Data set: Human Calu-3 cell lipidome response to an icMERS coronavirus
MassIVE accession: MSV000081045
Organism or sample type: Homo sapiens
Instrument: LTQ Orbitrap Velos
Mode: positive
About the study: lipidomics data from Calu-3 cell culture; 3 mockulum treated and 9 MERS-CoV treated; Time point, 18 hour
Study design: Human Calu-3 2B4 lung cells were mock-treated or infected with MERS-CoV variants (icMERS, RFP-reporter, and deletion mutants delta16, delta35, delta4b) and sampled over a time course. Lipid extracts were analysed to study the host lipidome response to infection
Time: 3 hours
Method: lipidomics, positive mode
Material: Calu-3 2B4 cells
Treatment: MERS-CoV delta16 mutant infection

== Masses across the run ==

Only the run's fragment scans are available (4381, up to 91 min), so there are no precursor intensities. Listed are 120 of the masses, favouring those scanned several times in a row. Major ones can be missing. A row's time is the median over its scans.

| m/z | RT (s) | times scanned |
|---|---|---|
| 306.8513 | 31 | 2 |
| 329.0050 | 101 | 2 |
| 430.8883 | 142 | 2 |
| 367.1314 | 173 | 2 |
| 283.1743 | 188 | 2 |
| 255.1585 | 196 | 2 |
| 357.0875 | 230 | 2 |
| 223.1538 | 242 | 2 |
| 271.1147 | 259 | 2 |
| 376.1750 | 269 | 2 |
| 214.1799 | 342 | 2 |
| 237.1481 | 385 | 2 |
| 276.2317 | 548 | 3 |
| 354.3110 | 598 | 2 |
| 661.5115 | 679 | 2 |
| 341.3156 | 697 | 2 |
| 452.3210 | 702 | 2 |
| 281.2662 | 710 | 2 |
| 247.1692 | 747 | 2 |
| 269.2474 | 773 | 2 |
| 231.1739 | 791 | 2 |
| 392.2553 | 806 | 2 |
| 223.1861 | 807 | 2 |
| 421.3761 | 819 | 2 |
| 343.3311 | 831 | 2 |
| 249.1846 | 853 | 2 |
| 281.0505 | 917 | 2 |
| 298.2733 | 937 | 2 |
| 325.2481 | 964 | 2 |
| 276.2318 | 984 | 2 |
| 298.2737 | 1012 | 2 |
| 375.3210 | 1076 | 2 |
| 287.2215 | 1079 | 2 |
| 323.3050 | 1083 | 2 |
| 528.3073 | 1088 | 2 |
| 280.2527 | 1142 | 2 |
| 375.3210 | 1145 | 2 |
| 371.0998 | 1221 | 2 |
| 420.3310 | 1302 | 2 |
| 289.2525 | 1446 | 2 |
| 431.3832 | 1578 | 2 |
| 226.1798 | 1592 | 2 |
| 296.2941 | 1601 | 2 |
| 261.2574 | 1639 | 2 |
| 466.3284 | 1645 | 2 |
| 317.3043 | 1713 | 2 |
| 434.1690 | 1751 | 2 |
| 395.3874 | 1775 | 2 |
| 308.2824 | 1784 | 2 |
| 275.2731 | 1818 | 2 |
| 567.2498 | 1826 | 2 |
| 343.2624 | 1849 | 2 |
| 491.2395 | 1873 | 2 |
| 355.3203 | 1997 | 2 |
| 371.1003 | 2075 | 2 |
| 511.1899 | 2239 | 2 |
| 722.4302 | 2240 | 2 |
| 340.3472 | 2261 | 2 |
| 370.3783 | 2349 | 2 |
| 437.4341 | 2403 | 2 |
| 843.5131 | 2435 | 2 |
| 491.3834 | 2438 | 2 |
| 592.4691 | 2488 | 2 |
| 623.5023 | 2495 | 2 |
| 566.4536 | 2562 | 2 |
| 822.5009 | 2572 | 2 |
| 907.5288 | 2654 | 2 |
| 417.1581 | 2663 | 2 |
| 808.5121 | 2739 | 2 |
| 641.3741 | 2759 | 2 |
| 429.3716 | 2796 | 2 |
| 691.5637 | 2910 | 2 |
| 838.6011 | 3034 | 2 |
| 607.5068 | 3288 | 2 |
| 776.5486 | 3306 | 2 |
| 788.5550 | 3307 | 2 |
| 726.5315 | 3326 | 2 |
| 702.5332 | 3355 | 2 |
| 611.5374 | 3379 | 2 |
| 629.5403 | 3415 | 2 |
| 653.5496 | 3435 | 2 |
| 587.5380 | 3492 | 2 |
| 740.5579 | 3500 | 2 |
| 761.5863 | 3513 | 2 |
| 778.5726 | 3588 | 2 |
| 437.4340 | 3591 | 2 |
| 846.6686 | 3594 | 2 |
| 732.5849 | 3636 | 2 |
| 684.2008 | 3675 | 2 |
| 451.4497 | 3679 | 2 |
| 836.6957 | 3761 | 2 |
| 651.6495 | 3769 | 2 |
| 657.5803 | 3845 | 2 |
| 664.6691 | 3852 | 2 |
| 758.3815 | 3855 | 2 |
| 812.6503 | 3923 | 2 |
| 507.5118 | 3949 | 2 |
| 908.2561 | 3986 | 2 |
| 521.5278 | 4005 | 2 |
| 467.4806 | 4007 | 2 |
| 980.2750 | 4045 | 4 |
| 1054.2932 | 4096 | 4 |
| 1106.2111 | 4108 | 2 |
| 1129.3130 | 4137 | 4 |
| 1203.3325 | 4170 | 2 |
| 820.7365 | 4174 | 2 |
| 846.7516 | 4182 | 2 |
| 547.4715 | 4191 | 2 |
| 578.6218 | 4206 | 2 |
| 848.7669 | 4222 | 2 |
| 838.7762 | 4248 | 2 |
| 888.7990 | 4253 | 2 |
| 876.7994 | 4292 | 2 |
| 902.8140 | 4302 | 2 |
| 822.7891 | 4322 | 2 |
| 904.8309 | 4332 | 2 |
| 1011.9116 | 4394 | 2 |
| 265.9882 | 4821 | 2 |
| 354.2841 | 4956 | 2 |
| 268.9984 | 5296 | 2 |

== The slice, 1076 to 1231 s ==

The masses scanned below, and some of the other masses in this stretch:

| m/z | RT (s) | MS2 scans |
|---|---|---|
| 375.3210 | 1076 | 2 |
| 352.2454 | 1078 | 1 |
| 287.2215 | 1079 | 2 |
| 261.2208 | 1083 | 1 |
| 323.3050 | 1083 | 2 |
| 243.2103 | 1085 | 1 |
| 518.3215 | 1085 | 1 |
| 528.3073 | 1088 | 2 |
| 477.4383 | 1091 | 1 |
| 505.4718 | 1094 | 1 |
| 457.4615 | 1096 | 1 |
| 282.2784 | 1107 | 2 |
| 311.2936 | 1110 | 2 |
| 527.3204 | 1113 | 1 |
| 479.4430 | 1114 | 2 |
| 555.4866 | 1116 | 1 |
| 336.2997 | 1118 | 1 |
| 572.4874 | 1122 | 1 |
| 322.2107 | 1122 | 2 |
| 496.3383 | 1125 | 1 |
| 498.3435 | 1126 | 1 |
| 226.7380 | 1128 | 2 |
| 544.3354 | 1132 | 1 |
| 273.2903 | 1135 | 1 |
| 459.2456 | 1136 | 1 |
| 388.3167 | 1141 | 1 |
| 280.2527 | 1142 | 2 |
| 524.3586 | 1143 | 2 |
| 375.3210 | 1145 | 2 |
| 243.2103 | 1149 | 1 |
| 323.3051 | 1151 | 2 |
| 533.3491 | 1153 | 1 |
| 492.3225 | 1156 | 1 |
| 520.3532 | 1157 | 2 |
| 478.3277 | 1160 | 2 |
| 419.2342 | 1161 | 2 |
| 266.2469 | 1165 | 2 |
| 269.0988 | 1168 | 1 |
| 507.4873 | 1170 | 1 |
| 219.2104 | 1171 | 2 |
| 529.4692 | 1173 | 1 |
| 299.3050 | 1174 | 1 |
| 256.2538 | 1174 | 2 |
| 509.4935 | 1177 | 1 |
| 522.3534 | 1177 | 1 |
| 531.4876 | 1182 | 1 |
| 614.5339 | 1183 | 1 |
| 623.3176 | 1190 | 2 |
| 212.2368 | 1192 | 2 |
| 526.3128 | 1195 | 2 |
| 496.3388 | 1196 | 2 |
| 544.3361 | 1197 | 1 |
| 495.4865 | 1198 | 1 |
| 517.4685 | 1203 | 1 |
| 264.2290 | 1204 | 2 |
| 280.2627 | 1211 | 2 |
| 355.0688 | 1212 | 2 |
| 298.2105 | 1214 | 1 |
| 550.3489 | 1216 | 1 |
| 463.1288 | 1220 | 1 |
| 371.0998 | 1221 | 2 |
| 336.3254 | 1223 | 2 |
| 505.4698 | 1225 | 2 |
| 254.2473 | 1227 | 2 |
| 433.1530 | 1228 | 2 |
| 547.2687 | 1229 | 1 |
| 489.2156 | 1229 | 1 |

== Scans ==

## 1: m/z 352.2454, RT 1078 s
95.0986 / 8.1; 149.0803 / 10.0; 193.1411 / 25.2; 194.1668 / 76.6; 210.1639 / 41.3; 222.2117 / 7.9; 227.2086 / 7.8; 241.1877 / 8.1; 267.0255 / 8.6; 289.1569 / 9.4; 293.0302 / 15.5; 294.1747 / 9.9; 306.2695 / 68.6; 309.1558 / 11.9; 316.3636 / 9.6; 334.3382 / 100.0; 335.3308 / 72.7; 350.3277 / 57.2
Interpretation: Tentative composition C18H35NNaO4+. A better scan would help confirm this. Much of the strong signal is not assigned to this ion.

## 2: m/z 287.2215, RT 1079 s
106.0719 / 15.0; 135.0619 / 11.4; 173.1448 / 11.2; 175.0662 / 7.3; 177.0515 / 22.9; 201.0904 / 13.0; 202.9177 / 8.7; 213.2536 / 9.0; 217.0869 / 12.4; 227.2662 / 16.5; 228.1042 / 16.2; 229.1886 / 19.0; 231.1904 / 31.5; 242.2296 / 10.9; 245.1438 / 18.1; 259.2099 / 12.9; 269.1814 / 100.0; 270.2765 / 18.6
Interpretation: Tentative composition C16H31O4+. A better scan would help confirm this.

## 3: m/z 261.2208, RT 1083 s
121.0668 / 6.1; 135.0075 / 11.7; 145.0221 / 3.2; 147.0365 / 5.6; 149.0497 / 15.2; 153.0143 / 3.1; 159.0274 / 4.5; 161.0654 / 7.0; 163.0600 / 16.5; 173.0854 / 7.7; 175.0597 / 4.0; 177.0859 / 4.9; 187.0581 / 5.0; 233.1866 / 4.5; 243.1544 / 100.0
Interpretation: Tentative composition C18H29O+. A better scan would help confirm this. Much of the strong signal is not assigned to this ion.

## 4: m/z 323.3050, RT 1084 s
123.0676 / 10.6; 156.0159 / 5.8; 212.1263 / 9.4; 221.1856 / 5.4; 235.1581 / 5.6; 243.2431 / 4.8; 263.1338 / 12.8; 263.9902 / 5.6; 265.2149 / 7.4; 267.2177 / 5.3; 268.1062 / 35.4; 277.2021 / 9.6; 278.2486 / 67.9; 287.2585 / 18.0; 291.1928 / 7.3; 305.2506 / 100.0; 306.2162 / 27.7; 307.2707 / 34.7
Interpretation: Neutral losses: C2H7N to 278.2486. Tentative composition C20H39N2O+. A better scan would help confirm this.

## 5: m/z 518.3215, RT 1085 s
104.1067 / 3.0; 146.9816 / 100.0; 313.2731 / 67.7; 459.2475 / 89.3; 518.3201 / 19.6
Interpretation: Neutral losses: C3H9N to 459.2475. Assigned product ions: 459.2475 C21H41NaO7P+, 313.2731 C19H37O3+, 146.9816 C2H5NaO4P+. A weak lead: LPC 16:0, C24H50NO7P, [M+Na]+. (p = 0.64)

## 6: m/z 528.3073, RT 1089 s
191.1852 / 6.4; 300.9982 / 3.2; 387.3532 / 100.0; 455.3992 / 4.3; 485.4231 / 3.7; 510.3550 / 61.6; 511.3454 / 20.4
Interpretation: Composition C27H47NO7P+; not identified further. A better scan would help confirm this.

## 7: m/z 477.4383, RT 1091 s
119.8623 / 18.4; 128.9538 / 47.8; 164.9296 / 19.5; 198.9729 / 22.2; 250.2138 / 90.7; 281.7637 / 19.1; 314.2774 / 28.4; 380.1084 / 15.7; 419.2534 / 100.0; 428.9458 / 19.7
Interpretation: Tentative composition C28H58N2NaO2+. This ion alone may not settle the call. Much of the strong signal is not assigned to this ion.

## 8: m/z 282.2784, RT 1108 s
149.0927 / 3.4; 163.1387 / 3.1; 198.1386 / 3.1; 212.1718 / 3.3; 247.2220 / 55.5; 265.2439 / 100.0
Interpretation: Tentative composition C18H36NO+. Much of the strong signal is not assigned to this ion.

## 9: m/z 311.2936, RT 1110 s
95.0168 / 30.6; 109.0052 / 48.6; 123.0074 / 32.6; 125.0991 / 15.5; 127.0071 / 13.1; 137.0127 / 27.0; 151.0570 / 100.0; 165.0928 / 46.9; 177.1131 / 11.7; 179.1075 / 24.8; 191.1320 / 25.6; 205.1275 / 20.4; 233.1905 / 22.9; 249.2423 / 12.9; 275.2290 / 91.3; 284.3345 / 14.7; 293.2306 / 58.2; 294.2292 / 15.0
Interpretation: Tentative composition C20H39O2+. Much of the strong signal is not assigned to this ion.

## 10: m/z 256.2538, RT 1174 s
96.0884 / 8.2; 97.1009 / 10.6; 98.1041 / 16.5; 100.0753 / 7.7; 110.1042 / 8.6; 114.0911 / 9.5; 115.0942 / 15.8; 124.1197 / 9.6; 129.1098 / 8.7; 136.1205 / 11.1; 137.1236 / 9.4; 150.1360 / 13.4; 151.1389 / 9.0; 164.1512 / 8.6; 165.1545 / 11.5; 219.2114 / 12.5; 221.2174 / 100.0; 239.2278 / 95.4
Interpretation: Neutral losses: NH3 to 239.2278, H2O + NH3 to 221.2174.

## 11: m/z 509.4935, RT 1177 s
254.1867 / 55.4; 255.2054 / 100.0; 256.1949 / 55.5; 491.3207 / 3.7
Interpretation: Tentative composition C32H63N2O2+. The selected precursor is its M+2 isotope peak.

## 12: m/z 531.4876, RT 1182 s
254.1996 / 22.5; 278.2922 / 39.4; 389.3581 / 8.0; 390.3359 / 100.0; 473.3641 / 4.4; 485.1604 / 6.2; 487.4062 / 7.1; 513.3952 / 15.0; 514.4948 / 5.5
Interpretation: Tentative composition C34H63N2O2+. A better scan would help confirm this. (p = 0.71)

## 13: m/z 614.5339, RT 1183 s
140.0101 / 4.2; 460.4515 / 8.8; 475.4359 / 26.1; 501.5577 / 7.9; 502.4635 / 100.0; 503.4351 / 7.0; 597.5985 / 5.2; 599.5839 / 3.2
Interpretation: Tentative composition C36H72NO6+. A better scan would help confirm this. (p = 0.70)

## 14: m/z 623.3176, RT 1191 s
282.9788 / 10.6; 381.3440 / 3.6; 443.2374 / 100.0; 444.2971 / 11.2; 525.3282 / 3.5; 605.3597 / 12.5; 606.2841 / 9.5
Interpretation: Composition C27H53NaO12P+; not identified further. A better scan would help confirm this.

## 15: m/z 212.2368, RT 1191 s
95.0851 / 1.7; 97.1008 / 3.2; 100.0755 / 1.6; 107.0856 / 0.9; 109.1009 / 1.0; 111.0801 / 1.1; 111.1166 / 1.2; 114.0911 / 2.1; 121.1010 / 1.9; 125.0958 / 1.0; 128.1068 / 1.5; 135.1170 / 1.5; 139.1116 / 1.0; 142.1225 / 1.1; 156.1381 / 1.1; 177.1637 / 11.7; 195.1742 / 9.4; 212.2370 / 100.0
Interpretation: Low-mass fragments fit 111.1166 C8H15+, 97.1008 C7H13+.

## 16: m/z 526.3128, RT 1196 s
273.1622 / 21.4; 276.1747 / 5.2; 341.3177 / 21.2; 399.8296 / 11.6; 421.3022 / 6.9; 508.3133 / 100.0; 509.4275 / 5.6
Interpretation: Tentative composition C24H49NO9P+. A better scan would help confirm this. Much of the strong signal is not assigned to this ion.

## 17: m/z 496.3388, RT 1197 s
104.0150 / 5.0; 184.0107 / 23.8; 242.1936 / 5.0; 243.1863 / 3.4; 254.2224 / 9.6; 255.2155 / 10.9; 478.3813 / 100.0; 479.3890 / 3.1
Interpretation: Tentative composition C24H51NO7P+. A better scan would help confirm this. Much of the strong signal is not assigned to this ion.

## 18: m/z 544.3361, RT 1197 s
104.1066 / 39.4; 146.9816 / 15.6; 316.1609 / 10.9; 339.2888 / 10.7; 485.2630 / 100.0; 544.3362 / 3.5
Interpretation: Assigned product ions: 485.2630 C23H43NaO7P+, 104.1066 C5H14NO+. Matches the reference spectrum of LPC 18:1: C26H52NO7P, ion [M+Na]+. Compound class: lysophosphatidylcholine.

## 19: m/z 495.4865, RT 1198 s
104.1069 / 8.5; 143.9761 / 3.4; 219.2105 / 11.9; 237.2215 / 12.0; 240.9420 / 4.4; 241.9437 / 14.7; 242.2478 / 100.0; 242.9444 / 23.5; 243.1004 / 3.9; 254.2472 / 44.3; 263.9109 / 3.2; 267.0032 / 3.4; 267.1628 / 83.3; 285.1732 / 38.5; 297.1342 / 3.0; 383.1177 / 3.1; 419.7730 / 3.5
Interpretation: Tentative composition C31H63N2O2+. A better scan would help confirm this. (p = 0.79).
Candidates for C31H62N2O2 [M+H]+, with the chance of each: 17% N-[(pentadecanoylamino)methyl]pentadecanamide, CCCCCCCCCCCCCCC(=O)NCNC(=O)CCCCCCCCCCCCCC; 83% not listed

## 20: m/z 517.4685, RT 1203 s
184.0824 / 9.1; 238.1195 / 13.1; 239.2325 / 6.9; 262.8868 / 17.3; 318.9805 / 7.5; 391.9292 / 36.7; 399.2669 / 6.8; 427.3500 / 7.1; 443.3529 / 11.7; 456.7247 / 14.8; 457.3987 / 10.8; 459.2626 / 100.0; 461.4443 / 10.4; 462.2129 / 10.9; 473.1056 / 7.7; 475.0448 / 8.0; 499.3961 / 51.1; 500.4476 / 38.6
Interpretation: Tentative composition C31H62N2NaO2+. This ion alone may not settle the call.

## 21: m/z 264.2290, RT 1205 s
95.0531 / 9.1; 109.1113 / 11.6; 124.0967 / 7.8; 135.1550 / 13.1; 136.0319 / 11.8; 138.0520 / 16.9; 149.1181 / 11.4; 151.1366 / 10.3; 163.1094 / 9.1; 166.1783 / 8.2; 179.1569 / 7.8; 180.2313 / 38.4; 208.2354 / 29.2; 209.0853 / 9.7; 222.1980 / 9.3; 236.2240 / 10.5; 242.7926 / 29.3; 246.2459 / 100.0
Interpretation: Tentative composition C15H31NNaO+. This ion alone may not settle the call.

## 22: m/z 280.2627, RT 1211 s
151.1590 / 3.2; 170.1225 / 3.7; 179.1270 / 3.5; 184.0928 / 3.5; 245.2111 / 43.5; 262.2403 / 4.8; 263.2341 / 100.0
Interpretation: Tentative composition C18H34NO+.

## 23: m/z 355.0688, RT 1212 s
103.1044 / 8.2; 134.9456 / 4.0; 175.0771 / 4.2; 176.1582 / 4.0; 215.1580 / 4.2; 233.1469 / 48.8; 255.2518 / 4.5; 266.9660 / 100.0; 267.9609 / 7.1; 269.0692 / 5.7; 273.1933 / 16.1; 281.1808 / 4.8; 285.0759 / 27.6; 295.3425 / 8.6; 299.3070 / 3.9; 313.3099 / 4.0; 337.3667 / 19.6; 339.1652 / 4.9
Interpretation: Likely siloxane background ion. A better scan would help confirm this. (p = 0.93)

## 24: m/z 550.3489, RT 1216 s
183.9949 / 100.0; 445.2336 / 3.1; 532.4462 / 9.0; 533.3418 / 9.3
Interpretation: Tentative composition C27H53NO8P+. (p = 0.79)

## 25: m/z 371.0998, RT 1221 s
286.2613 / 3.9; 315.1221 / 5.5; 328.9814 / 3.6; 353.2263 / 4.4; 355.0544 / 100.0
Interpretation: Likely siloxane background ion. A better scan would help confirm this. (p = 0.93)

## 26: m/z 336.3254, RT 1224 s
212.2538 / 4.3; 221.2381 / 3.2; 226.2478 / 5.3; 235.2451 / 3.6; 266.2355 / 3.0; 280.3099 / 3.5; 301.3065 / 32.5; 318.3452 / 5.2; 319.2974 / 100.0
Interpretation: Composition C22H42NO+; not identified further. A better scan would help confirm this.

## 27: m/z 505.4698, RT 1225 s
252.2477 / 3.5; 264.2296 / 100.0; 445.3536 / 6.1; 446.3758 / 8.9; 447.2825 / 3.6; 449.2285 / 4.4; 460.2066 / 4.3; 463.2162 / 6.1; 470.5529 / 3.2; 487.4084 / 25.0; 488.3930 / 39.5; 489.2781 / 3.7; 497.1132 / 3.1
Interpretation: Tentative composition C30H62N2NaO2+. This ion alone may not settle the call. (p = 0.65)

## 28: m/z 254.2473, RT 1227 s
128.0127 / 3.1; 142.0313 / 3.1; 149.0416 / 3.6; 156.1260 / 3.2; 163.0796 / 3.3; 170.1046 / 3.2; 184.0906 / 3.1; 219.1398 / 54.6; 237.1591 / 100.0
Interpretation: Composition C16H32NO+; not identified further. A better scan would help confirm this. Much of the strong signal is not assigned to this ion.

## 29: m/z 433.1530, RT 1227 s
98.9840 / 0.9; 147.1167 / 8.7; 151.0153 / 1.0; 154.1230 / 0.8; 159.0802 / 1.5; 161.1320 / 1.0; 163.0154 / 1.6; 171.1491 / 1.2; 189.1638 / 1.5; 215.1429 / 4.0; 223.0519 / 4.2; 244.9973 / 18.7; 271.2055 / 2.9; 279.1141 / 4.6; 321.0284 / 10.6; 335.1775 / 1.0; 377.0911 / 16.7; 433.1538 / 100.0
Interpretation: Neutral losses: C4H8 to 377.0911. Low-mass fragments fit 171.1491 C9H19N2O+, 161.1320 C12H17+, 147.1167 C11H15+. Candidate ion formulas, none certain: C24H27NaO4P+ 0.14.

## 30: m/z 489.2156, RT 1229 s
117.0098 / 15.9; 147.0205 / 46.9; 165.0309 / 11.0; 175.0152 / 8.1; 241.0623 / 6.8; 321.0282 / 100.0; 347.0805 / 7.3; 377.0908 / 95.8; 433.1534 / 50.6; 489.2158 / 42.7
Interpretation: Neutral losses: C4H8 to 433.1534. Candidate ion formulas, none certain: C28H35NaO4P+ 0.18.

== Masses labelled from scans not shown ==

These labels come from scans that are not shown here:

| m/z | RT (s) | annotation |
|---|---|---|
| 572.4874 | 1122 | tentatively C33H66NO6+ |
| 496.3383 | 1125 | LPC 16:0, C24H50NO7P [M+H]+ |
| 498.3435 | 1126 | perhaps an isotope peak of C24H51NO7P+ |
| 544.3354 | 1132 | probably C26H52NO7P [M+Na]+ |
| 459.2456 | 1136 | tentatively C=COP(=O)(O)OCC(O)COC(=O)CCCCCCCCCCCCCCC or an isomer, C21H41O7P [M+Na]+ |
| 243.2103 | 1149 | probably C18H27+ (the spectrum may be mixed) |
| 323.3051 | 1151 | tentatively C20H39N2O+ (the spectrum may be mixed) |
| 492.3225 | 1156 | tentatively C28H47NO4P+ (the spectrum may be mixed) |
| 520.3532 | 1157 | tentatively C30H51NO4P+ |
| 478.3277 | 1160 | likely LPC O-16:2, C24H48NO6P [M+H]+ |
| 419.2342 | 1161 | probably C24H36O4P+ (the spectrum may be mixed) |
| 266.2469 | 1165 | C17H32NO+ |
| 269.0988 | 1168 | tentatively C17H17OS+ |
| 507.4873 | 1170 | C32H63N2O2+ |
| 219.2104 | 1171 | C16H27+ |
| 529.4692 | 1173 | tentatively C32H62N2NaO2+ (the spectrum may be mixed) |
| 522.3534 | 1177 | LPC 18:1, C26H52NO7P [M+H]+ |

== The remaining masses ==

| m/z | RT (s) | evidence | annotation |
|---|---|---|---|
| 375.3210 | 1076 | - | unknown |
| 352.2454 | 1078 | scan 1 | tentatively C18H35NNaO4+ (the spectrum may be mixed) |
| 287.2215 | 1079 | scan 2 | tentatively C16H31O4+ |
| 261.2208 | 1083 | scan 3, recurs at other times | tentatively C18H29O+ (the spectrum may be mixed) (perhaps background, or a peak's tail) |
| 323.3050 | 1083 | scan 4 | tentatively C20H39N2O+ |
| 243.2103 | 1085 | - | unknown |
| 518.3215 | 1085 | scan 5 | tentatively LPC 16:0, C24H50NO7P [M+Na]+ |
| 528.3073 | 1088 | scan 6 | probably C27H47NO7P+ |
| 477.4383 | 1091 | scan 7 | tentatively C28H58N2NaO2+ (the spectrum may be mixed) |
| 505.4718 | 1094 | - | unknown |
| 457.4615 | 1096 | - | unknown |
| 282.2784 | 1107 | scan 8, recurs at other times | tentatively C18H36NO+ (the spectrum may be mixed) (perhaps background, or a peak's tail) |
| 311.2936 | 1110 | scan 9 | tentatively C20H39O2+ (the spectrum may be mixed) |
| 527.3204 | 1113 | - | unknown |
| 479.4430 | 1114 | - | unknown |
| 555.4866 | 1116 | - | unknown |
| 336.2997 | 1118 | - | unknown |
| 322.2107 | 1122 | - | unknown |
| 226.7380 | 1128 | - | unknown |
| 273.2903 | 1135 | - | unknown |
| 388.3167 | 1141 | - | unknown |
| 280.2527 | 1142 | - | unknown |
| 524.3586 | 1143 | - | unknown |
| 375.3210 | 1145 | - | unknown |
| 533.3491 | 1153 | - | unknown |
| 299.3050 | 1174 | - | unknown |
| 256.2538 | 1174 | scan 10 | unknown |
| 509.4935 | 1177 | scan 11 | perhaps an isotope peak of C32H63N2O2+ |
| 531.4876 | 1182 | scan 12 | tentatively C34H63N2O2+ |
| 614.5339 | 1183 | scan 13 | tentatively C36H72NO6+ |
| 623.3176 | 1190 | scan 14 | probably C27H53NaO12P+ |
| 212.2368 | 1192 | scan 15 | unknown |
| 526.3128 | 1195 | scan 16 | tentatively C24H49NO9P+ (the spectrum may be mixed) |
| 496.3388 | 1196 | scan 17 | tentatively C24H51NO7P+ (the spectrum may be mixed) |
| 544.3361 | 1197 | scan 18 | putatively LPC 18:1, C26H52NO7P [M+Na]+ |
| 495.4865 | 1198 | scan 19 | tentatively C31H63N2O2+ |
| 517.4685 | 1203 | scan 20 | tentatively C31H62N2NaO2+ |
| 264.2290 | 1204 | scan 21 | tentatively C15H31NNaO+ |
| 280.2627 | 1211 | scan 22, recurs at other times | tentatively C18H34NO+ (perhaps background, or a peak's tail) |
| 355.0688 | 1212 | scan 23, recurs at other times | probably a siloxane background ion (perhaps background, or a peak's tail) |
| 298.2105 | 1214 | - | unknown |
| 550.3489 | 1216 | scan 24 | tentatively C27H53NO8P+ |
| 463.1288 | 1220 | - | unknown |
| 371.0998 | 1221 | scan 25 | probably a siloxane background ion |
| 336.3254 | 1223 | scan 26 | probably C22H42NO+ |
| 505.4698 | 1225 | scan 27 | tentatively C30H62N2NaO2+ |
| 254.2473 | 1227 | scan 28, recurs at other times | probably C16H32NO+ (the spectrum may be mixed) (perhaps background, or a peak's tail) |
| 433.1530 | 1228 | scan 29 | unknown |
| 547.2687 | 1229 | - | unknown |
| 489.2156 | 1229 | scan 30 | unknown |